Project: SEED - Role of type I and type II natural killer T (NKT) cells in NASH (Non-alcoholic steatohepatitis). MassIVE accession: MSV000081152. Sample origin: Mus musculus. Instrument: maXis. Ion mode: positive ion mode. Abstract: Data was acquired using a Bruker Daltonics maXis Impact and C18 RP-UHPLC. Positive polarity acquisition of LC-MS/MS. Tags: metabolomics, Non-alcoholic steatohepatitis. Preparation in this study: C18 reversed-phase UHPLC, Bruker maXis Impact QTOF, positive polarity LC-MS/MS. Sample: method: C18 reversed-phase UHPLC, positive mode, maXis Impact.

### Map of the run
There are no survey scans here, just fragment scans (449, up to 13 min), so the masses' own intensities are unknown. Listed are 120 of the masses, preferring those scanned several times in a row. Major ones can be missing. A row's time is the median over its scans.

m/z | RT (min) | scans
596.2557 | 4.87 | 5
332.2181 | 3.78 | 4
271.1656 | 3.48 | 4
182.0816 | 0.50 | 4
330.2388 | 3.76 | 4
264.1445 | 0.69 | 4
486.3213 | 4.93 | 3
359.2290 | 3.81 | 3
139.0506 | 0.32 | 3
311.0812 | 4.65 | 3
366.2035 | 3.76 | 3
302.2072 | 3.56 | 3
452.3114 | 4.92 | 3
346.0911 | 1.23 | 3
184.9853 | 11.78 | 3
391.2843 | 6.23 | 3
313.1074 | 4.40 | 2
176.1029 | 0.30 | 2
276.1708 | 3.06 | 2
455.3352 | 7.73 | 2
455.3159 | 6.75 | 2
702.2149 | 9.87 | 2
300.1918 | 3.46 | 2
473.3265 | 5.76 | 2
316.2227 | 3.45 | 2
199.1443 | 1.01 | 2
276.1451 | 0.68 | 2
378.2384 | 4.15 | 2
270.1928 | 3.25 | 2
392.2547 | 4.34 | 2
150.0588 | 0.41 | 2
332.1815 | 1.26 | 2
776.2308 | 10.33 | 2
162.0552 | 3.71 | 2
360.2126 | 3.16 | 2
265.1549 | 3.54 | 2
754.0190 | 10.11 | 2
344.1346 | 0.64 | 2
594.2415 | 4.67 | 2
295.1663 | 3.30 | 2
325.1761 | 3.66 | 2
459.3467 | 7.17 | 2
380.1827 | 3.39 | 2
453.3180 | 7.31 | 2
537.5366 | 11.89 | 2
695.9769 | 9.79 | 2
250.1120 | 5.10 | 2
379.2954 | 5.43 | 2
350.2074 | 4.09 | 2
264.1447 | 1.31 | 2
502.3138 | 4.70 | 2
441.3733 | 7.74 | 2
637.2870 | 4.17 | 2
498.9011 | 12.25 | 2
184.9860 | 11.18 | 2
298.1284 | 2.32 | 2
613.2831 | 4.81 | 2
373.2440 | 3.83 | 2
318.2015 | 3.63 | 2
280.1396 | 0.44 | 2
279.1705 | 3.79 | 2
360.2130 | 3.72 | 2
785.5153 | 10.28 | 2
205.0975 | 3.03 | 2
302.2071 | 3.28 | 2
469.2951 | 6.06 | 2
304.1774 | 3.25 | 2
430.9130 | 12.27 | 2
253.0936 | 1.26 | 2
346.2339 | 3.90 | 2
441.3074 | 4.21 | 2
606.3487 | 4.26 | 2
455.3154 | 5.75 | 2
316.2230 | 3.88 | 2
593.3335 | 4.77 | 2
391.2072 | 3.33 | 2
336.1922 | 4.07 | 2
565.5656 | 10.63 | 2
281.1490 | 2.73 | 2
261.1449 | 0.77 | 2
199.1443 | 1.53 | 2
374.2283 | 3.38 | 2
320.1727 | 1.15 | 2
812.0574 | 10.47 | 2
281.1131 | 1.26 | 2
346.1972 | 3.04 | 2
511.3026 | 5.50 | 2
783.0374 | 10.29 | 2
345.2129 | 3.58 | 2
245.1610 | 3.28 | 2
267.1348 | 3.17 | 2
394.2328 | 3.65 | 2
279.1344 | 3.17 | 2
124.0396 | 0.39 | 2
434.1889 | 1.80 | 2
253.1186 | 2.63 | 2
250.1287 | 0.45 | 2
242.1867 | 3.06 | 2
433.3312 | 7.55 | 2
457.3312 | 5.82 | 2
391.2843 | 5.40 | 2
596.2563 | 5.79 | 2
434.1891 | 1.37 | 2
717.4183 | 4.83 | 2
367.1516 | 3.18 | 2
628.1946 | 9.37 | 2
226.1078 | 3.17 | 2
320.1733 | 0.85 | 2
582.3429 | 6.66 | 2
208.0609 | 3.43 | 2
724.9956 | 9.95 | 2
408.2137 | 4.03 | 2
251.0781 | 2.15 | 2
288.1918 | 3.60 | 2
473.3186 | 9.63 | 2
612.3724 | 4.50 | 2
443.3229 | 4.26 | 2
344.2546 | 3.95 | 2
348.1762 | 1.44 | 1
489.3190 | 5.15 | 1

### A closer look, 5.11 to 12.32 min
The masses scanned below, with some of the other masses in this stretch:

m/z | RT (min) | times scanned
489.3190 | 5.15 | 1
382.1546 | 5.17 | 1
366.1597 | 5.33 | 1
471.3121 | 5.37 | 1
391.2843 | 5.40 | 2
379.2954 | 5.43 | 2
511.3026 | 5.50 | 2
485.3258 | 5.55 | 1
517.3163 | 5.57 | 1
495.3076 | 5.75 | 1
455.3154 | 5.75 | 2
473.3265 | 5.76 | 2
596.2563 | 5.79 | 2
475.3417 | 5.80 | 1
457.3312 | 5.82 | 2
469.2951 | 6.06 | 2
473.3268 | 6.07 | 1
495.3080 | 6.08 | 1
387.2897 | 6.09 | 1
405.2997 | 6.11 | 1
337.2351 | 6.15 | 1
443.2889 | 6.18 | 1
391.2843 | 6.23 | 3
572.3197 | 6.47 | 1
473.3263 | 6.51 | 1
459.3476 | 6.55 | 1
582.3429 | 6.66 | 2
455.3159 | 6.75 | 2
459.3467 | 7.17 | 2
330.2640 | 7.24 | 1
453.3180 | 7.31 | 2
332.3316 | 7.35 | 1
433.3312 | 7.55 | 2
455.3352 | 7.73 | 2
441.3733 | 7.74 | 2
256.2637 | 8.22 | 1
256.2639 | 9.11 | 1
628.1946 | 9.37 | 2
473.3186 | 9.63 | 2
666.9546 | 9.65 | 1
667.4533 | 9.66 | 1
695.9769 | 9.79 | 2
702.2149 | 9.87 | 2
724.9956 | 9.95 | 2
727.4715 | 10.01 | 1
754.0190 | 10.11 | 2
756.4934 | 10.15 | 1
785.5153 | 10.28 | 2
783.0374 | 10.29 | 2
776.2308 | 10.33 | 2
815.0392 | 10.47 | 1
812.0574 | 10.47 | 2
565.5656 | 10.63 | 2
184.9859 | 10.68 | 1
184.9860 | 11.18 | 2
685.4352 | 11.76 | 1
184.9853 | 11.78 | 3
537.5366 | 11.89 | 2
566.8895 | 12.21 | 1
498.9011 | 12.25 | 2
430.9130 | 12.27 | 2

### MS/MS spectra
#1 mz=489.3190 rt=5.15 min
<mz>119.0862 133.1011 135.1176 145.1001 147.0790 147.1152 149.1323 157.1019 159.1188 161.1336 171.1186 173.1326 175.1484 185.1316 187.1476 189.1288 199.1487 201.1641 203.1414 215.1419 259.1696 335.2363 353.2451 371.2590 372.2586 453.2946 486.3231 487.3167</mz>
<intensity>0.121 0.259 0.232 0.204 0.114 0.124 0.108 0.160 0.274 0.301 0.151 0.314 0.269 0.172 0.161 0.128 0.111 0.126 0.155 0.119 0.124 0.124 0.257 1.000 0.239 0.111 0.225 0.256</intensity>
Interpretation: Fragments with one fitting formula: 173.1326 C13H17+, 157.1019 C12H13+, 149.1323 C11H17+, 135.1176 C10H15+, 133.1011 C10H13+, 119.0862 C9H11+.

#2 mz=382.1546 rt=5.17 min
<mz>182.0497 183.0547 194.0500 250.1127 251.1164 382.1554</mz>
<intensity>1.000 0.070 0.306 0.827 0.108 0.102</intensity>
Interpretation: [M+H]+ of C16H23N5O4S, probably CSc1nc(NCC=C(C)C)c2ncn(C3OC(CO)C(O)C3O)c2n1. Likely class: Purine nucleosides.
Structure candidates for C16H23N5O4S [M+H]+, most likely first:
CSc1nc(NCC=C(C)C)c2ncn(C3OC(CO)C(O)C3O)c2n1 0.75
none of these 0.25
Annotated peaks:
m/z 182.0497 C6H8N5S+
m/z 194.0500 C7H8N5S+
m/z 250.1127 C11H16N5S+
m/z 382.1554 C16H24N5O4S+ (precursor)

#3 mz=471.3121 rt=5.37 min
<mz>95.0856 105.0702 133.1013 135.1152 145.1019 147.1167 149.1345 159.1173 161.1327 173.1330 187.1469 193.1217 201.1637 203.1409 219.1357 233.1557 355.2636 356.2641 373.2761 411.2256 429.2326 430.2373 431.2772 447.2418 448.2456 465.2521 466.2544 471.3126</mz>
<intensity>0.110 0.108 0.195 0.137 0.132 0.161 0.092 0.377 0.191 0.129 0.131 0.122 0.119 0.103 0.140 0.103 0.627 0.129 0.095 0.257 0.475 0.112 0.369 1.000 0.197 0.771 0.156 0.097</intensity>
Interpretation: Fragments with one fitting formula: 173.1330 C13H17+, 161.1327 C12H17+, 159.1173 C12H15+, 147.1167 C11H15+, 145.1019 C11H13+, 133.1013 C10H13+, 105.0702 C8H9+, 95.0856 C7H11+.

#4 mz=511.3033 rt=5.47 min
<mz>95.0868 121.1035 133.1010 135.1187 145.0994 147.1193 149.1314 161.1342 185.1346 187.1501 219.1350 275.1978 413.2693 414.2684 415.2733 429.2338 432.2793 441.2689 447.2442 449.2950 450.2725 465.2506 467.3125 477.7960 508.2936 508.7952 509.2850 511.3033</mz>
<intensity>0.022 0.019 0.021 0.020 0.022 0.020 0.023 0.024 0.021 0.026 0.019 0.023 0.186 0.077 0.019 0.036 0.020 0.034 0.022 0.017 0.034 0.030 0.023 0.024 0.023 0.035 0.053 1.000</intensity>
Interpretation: Tentative composition C29H44NaO6+.

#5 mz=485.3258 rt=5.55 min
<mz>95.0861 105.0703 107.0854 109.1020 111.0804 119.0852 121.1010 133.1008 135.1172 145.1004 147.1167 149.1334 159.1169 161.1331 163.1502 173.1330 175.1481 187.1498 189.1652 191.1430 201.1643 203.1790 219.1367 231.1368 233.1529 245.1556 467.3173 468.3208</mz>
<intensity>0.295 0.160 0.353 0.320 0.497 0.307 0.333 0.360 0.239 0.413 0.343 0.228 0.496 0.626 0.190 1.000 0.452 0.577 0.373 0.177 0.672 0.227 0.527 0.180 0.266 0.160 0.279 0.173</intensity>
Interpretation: Likely formula C30H44O5 ([M+H]+, ion C30H45O5+). Likely class: Prenol lipids.
Annotated peaks:
m/z 95.0861 C7H11+
m/z 105.0703 C8H9+
m/z 107.0854 C8H11+
m/z 109.1020 C8H13+
m/z 111.0804 C7H11O+
m/z 119.0852 C9H11+
m/z 121.1010 C9H13+
m/z 133.1008 C10H13+
m/z 135.1172 C10H15+
m/z 147.1167 C11H15+
m/z 149.1334 C11H17+
m/z 159.1169 C12H15+
m/z 161.1331 C12H17+
m/z 173.1330 C13H17+
m/z 175.1481 C13H19+
m/z 191.1430 C13H19O+
m/z 201.1643 C15H21+
m/z 203.1790 C15H23+
m/z 233.1529 C15H21O2+
m/z 467.3173 C30H43O4+ (loss of H2O)

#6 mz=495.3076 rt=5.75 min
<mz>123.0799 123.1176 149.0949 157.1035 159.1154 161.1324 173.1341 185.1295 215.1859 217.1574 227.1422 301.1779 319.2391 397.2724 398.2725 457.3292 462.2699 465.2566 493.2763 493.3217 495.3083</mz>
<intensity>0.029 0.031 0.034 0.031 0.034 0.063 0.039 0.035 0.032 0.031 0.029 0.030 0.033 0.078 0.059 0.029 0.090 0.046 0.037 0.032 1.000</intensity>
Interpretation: Ion formula C29H44NaO5+; adduct and structure open. This ion alone may not settle the call.

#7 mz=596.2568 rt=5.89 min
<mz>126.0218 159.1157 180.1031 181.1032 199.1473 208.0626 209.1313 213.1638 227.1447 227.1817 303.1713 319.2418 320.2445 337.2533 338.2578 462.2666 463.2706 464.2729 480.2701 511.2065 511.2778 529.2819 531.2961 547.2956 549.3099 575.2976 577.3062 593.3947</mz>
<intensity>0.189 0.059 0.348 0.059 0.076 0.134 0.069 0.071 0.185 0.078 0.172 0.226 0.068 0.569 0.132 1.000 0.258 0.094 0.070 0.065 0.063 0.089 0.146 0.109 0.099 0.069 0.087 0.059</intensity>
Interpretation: [M+H]+ of C26H45NO10S2; a weak lead is 3-Sulfocholyltaurine, CC(CCC(=O)NCCS(=O)(=O)O)C1CCC2C3C(O)CC4CC(OS(=O)(=O)O)CCC4(C)C3CC(O)C12C or something close to it. Likely class: Steroids and steroid derivatives. A better scan would help confirm this.
Structure candidates for C26H45NO10S2 [M+H]+, most likely first:
3-Sulfocholyltaurine, CC(CCC(=O)NCCS(=O)(=O)O)C1CCC2C3C(O)CC4CC(OS(=O)(=O)O)CCC4(C)C3CC(O)C12C 0.32
CC(CCC(=O)NCCS(=O)(=O)O)C1CCC2C3C(OS(=O)(=O)O)CC4CC(O)CCC4(C)C3CC(O)C12C 0.11
CC(CCC(=O)NCCS(=O)(=O)O)C1CCC2C3C(OS(=O)(=O)O)C(O)C4CC(O)CCC4(C)C3CCC12C 0.05
none of these 0.52
Annotated peaks:
m/z 126.0218 C2H8NO3S+
m/z 180.1031 C10H14NO2+
m/z 213.1638 C16H21+
m/z 319.2418 C24H31+
m/z 337.2533 C24H33O+

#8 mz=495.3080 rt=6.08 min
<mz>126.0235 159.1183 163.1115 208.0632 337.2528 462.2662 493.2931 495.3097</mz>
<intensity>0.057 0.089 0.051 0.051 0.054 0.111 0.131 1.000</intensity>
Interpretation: Ion formula C29H44NaO5+; adduct and structure open. This ion alone may not settle the call.

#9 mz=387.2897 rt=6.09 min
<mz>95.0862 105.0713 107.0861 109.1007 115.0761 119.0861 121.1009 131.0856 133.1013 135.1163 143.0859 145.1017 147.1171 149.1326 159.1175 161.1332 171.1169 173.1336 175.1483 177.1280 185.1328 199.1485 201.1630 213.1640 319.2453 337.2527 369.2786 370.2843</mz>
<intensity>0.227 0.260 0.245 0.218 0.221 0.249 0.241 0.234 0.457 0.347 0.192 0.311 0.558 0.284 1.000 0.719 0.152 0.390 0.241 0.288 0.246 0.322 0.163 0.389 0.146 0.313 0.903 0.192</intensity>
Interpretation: [M+H-2H2O]+ of C25H42O5; probably COC(=O)CCC(C)C1CCC2C3C(O)C(O)C4CC(O)CCC4(C)C3CCC12C or a near isomer.
Structure candidates, most likely first:
COC(=O)CCC(C)C1CCC2C3C(O)C(O)C4CC(O)CCC4(C)C3CCC12C as [M+H-2H2O]+ 0.23
COC(=O)CCC(C)C1CCC2C3C(O)CC4(O)CC(O)CCC4(C)C3CCC12C as [M+H-2H2O]+ 0.08
COC(=O)CCC(C)C1CCC2C3CC(=O)C4CC(O)CCC4(C)C3CCC12C as [M+H-H2O]+ 0.04
none of these 0.65
Annotated peaks:
m/z 95.0862 C7H11+
m/z 107.0861 C8H11+
m/z 109.1007 C8H13+
m/z 115.0761 C6H11O2+
m/z 119.0861 C9H11+
m/z 121.1009 C9H13+
m/z 131.0856 C10H11+
m/z 133.1013 C10H13+
m/z 135.1163 C10H15+
m/z 143.0859 C11H11+
m/z 145.1017 C11H13+
m/z 147.1171 C11H15+
m/z 149.1326 C11H17+
m/z 159.1175 C12H15+
m/z 161.1332 C12H17+
m/z 171.1169 C13H15+
m/z 173.1336 C13H17+
m/z 175.1483 C13H19+
m/z 177.1280 C12H17O+
m/z 185.1328 C14H17+
m/z 199.1485 C15H19+
m/z 213.1640 C16H21+
m/z 337.2527 C24H33O+
m/z 369.2786 C25H37O2+ (loss of H2O)

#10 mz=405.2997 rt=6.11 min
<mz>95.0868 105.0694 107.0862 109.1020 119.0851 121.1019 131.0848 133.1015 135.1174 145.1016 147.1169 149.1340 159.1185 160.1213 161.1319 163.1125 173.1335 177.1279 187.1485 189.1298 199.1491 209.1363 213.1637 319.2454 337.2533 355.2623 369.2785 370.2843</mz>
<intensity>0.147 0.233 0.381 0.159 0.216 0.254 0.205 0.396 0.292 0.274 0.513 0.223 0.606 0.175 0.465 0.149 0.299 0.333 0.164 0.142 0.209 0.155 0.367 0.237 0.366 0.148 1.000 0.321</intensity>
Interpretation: Comes out with scan 9, and the two masses fit one molecule, C25H42O5, as [M+H-2H2O]+ there and [M+H-H2O]+ here. That would make the ion C25H41O4+.
Structure candidates for C25H40O4 [M+H]+, most likely first:
COC(=O)CCC(C)C1CCC2C3C(=O)CC4CC(O)CCC4(C)C3CCC12C 0.24
COC(=O)CCC(C)C1CCC2C3CC(=O)C4CC(O)CCC4(C)C3CCC12C 0.08
none of these 0.68
Annotated peaks:
m/z 105.0694 C8H9+
m/z 107.0862 C8H11+
m/z 109.1020 C8H13+
m/z 119.0851 C9H11+
m/z 121.1019 C9H13+
m/z 131.0848 C10H11+
m/z 133.1015 C10H13+
m/z 135.1174 C10H15+
m/z 145.1016 C11H13+
m/z 147.1169 C11H15+
m/z 161.1319 C12H17+
m/z 163.1125 C11H15O+
m/z 173.1335 C13H17+
m/z 177.1279 C12H17O+
m/z 187.1485 C14H19+
m/z 199.1491 C15H19+
m/z 213.1637 C16H21+
m/z 337.2533 C24H33O+
m/z 355.2623 C24H35O2+
m/z 369.2785 C25H37O2+ (loss of 2 H2O)

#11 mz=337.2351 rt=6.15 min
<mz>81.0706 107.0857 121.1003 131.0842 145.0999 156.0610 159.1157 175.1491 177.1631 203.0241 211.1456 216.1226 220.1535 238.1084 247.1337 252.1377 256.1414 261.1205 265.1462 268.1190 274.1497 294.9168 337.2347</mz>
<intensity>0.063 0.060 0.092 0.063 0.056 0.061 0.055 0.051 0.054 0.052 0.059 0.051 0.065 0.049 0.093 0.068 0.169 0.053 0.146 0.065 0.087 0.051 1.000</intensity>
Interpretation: Ion formula C18H34NaO4+; adduct and structure open. This ion alone may not settle the call.

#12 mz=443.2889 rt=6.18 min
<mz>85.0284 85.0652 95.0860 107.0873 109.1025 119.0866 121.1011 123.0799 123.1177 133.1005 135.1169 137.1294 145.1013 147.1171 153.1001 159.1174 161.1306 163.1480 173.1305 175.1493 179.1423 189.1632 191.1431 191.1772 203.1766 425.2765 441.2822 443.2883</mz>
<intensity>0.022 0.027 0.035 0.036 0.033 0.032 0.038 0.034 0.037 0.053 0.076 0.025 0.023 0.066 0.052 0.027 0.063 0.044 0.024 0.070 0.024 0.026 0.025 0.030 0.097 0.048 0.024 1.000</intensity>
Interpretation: Fragments with one fitting formula: 163.1480 C12H19+, 159.1174 C12H15+, 147.1171 C11H15+, 145.1013 C11H13+, 135.1169 C10H15+, 123.1177 C9H15+, 121.1011 C9H13+, 95.0860 C7H11+, 85.0652 C5H9O+, 85.0284 C4H5O2+.

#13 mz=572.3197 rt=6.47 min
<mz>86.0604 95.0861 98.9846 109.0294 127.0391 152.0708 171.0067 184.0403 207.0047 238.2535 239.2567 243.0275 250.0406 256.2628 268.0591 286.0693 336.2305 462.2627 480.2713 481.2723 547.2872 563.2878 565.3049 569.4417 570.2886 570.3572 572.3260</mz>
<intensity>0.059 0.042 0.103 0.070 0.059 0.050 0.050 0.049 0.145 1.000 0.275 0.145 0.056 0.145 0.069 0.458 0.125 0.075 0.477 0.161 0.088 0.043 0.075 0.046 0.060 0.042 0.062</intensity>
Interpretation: Tentative formulas, best first: C25H51NO11P+ 0.29. Fragments with one fitting formula: 152.0708 C8H10NO2+, 127.0391 C6H7O3+, 86.0604 C4H8NO+.

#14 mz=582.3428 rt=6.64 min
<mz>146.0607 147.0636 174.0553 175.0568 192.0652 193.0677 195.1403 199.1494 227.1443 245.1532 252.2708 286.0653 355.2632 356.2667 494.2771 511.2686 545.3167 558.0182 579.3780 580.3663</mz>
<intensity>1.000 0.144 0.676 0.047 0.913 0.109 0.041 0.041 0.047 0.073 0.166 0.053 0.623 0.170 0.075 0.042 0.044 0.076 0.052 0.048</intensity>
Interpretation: Likely formula C34H47NO7 ([M+H]+, ion C34H48NO7+). A better scan would help confirm this.
Structure candidates for C34H47NO7 [M+H]+, most likely first:
CC(CCC(=O)O)C1CCC2C3C(O)CC4CC(OC(=O)CC5C(=O)Nc6ccccc65)CCC4(C)C3CC(O)C12C (in silico) 0.18
none of these 0.82
Annotated peaks:
m/z 146.0607 C9H8NO+
m/z 174.0553 C10H8NO2+
m/z 192.0652 C10H10NO3+
m/z 199.1494 C15H19+
m/z 227.1443 C16H19O+
m/z 245.1532 C16H21O2+
m/z 355.2632 C24H35O2+
m/z 511.2686 C30H39O7+ (loss of C4H9N)

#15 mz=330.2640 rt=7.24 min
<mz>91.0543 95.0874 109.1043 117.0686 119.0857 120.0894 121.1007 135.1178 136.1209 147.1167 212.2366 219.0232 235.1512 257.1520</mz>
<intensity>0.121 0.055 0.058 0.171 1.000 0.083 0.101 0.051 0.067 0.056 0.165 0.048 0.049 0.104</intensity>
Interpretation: Tentative composition C18H36NO4+. The call may need more than this one scan.
Annotated peaks:
m/z 91.0543 C7H7+
m/z 119.0857 C9H11+
m/z 121.1007 C9H13+
m/z 135.1178 C10H15+
m/z 147.1167 C11H15+

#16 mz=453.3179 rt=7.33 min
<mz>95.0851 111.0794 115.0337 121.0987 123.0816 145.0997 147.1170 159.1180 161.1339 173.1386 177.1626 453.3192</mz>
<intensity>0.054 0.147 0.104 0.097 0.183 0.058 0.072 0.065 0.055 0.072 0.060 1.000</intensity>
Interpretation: Likely formula C24H46O6 ([M+Na]+, ion C24H46NaO6+). A better scan would help confirm this.
Annotated peaks:
m/z 95.0851 C7H11+
m/z 123.0816 C8H11O+
m/z 147.1170 C11H15+
m/z 159.1180 C12H15+
m/z 453.3192 C24H46NaO6+ (precursor)

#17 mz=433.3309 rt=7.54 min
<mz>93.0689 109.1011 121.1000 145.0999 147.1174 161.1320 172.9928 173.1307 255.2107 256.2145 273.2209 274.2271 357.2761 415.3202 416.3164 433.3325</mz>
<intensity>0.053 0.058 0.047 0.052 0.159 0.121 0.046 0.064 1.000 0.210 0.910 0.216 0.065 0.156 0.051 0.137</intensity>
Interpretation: [M+H]+ of C27H44O4; a weak lead is Barbourgenin, CC1C2C(CC3C4CCC5CC(O)CCC5(C)C4CCC32C)OC12CCC(CO)CO2 or something close to it.
Annotated peaks:
m/z 109.1011 C8H13+
m/z 147.1174 C11H15+
m/z 161.1320 C12H17+
m/z 255.2107 C19H27+
m/z 273.2209 C19H29O+
m/z 415.3202 C27H43O3+ (loss of H2O)
m/z 433.3325 C27H45O4+ (precursor)

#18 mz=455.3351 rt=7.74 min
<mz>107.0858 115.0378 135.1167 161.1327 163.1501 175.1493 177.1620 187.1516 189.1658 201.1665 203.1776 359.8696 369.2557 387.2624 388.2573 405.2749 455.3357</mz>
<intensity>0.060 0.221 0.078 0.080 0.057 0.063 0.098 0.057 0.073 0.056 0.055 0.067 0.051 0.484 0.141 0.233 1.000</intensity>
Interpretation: Tentative composition C24H48NaO6+. A better scan would help confirm this.

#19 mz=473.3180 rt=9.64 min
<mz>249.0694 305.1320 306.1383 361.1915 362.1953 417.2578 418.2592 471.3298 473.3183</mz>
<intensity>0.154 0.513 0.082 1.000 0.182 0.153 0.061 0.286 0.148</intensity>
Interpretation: Likely formula C29H45O3P ([M+H]+, ion C29H46O3P+).

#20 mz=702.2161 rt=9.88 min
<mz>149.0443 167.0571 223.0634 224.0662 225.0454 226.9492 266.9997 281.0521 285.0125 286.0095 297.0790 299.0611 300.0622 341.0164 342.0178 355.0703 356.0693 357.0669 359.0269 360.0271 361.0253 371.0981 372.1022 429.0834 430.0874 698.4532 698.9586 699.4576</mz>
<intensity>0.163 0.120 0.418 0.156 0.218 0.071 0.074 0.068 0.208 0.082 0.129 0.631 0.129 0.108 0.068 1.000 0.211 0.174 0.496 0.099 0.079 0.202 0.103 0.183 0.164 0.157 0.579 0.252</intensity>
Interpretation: Reads as siloxane background ion.

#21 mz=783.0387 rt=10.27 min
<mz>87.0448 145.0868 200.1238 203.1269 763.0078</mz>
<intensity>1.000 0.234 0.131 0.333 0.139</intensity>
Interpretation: Fragments with one fitting formula: 145.0868 C7H13O3+, 87.0448 C4H7O2+.

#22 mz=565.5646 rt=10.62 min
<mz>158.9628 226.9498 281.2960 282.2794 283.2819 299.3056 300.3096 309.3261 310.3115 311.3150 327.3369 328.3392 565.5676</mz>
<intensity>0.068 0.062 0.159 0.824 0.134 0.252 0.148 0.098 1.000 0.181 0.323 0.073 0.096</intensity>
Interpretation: [M+H]+ of C36H72N2O2; probably N-[2-(hexadecanoylamino)ethyl]octadecanamide, CCCCCCCCCCCCCCCCCC(=O)NCCNC(=O)CCCCCCCCCCCCCCC or a near isomer. Likely class: Fatty Acyls.
Annotated peaks:
m/z 281.2960 C18H37N2+
m/z 282.2794 C18H36NO+
m/z 299.3056 C18H39N2O+
m/z 309.3261 C20H41N2+
m/z 310.3115 C20H40NO+
m/z 327.3369 C20H43N2O+
m/z 565.5676 C36H73N2O2+ (precursor)

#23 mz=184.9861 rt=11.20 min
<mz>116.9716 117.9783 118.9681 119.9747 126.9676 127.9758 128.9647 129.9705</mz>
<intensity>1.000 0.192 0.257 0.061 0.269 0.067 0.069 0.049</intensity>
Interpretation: Reads as inorganic or metal-containing ion.

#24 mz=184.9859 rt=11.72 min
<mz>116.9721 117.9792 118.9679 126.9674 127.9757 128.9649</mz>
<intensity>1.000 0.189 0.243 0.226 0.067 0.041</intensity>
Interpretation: Reads as inorganic or metal-containing ion.

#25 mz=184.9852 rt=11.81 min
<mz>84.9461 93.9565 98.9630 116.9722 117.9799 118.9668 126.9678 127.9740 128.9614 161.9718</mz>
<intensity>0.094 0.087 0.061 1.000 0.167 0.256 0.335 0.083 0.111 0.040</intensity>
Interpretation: Reads as inorganic or metal-containing ion.

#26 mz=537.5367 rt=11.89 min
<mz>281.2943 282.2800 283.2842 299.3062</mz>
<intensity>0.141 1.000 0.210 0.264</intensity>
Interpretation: [M+H]+ of C34H68N2O2; a weak lead is N-[2-(hexadecanoylamino)ethyl]hexadecanamide, CCCCCCCCCCCCCCCC(=O)NCCNC(=O)CCCCCCCCCCCCCCC or something close to it. Likely class: Fatty Acyls.
Annotated peaks:
m/z 281.2943 C18H37N2+
m/z 282.2800 C18H36NO+
m/z 299.3062 C18H39N2O+

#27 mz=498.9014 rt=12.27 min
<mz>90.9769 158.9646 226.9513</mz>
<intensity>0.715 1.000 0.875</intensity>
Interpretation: Reads as salt cluster ion.

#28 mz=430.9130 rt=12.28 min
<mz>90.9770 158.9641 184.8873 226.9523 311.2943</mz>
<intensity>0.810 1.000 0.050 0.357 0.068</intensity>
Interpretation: Reads as salt cluster ion.

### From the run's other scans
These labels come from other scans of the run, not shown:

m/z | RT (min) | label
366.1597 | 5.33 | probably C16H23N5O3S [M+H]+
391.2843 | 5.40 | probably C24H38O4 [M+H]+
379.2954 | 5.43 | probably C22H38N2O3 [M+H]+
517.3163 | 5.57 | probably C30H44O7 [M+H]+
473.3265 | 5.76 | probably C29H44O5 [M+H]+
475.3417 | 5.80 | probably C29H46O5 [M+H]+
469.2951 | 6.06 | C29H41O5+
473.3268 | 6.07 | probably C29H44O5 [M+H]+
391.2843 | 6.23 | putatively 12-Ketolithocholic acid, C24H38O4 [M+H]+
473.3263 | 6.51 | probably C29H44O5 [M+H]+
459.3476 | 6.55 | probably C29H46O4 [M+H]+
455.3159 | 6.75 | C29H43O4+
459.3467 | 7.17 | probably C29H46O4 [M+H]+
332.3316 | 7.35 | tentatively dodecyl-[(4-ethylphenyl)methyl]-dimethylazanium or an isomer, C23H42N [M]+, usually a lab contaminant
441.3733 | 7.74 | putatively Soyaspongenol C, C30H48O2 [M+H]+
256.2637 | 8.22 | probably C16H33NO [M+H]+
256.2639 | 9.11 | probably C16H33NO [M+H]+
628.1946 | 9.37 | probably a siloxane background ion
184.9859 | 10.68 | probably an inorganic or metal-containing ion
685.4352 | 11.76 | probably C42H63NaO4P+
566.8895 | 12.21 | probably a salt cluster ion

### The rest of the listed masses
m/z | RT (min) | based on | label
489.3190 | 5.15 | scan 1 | unknown
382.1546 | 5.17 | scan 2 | likely CSc1nc(NCC=C(C)C)c2ncn(C3OC(CO)C(O)C3O)c2n1, C16H23N5O4S [M+H]+
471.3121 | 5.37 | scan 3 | unknown
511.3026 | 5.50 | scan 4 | tentatively C29H44NaO6+
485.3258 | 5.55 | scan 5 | probably C30H44O5 [M+H]+
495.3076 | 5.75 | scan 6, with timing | probably [M+Na]+ of the molecule that gives 473.3265 (C29H44O5)
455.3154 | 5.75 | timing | probably [M+H-H2O]+ of the molecule that gives 473.3265 (C29H44O5)
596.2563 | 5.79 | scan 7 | tentatively 3-Sulfocholyltaurine or an isomer, C26H45NO10S2 [M+H]+
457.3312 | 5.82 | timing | probably [M+H-H2O]+ of the molecule that gives 475.3417 (C29H46O5)
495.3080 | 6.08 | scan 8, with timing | probably [M+Na]+ of the molecule that gives 473.3268 (C29H44O5)
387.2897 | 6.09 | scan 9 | likely COC(=O)CCC(C)C1CCC2C3C(O)C(O)C4CC(O)CCC4(C)C3CCC12C or an isomer, C25H42O5 [M+H-2H2O]+
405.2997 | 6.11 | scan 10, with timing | probably [M+H-H2O]+ of the molecule that gives 387.2897 (C25H42O5)
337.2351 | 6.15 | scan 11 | probably C18H34NaO4+
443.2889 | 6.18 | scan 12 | unknown
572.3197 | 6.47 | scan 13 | unknown
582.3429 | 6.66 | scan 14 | probably C34H47NO7 [M+H]+
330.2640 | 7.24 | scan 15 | tentatively C18H36NO4+
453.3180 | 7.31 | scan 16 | probably C24H46O6 [M+Na]+
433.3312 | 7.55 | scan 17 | tentatively Barbourgenin or an isomer, C27H44O4 [M+H]+
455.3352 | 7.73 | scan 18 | tentatively C24H48NaO6+
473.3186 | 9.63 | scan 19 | probably C29H45O3P [M+H]+
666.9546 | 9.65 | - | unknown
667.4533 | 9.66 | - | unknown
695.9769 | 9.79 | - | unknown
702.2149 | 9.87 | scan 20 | probably a siloxane background ion
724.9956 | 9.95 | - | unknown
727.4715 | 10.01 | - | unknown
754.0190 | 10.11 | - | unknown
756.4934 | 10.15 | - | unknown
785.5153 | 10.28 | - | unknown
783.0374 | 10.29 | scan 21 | unknown
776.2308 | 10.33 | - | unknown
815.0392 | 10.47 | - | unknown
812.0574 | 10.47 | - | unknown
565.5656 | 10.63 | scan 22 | likely N-[2-(hexadecanoylamino)ethyl]octadecanamide or an isomer, C36H72N2O2 [M+H]+, usually a lab contaminant
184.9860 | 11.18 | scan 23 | probably an inorganic or metal-containing ion
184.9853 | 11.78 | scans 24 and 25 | probably an inorganic or metal-containing ion
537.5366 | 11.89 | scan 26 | tentatively N-[2-(hexadecanoylamino)ethyl]hexadecanamide or an isomer, C34H68N2O2 [M+H]+, usually a lab contaminant
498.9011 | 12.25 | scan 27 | probably a salt cluster ion
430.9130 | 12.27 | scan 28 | probably a salt cluster ion

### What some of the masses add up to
- At 5.76 min, 3 masses probably come from one molecule, C29H44O5: 473.3265 [M+H]+, 495.3076 [M+Na]+ and 455.3154 [M+H-H2O]+.
- At 5.80 min, 2 masses probably come from one molecule, C29H46O5: 475.3417 [M+H]+ and 457.3312 [M+H-H2O]+.
- At 6.07 min, 2 masses probably come from one molecule, C29H44O5: 473.3268 [M+H]+ and 495.3080 [M+Na]+.
- At 6.09 min, 2 masses probably come from one molecule, likely COC(=O)CCC(C)C1CCC2C3C(O)C(O)C4CC(O)CCC4(C)C3CCC12C or an isomer (C25H42O5): 387.2897 [M+H-2H2O]+ and 405.2997 [M+H-H2O]+.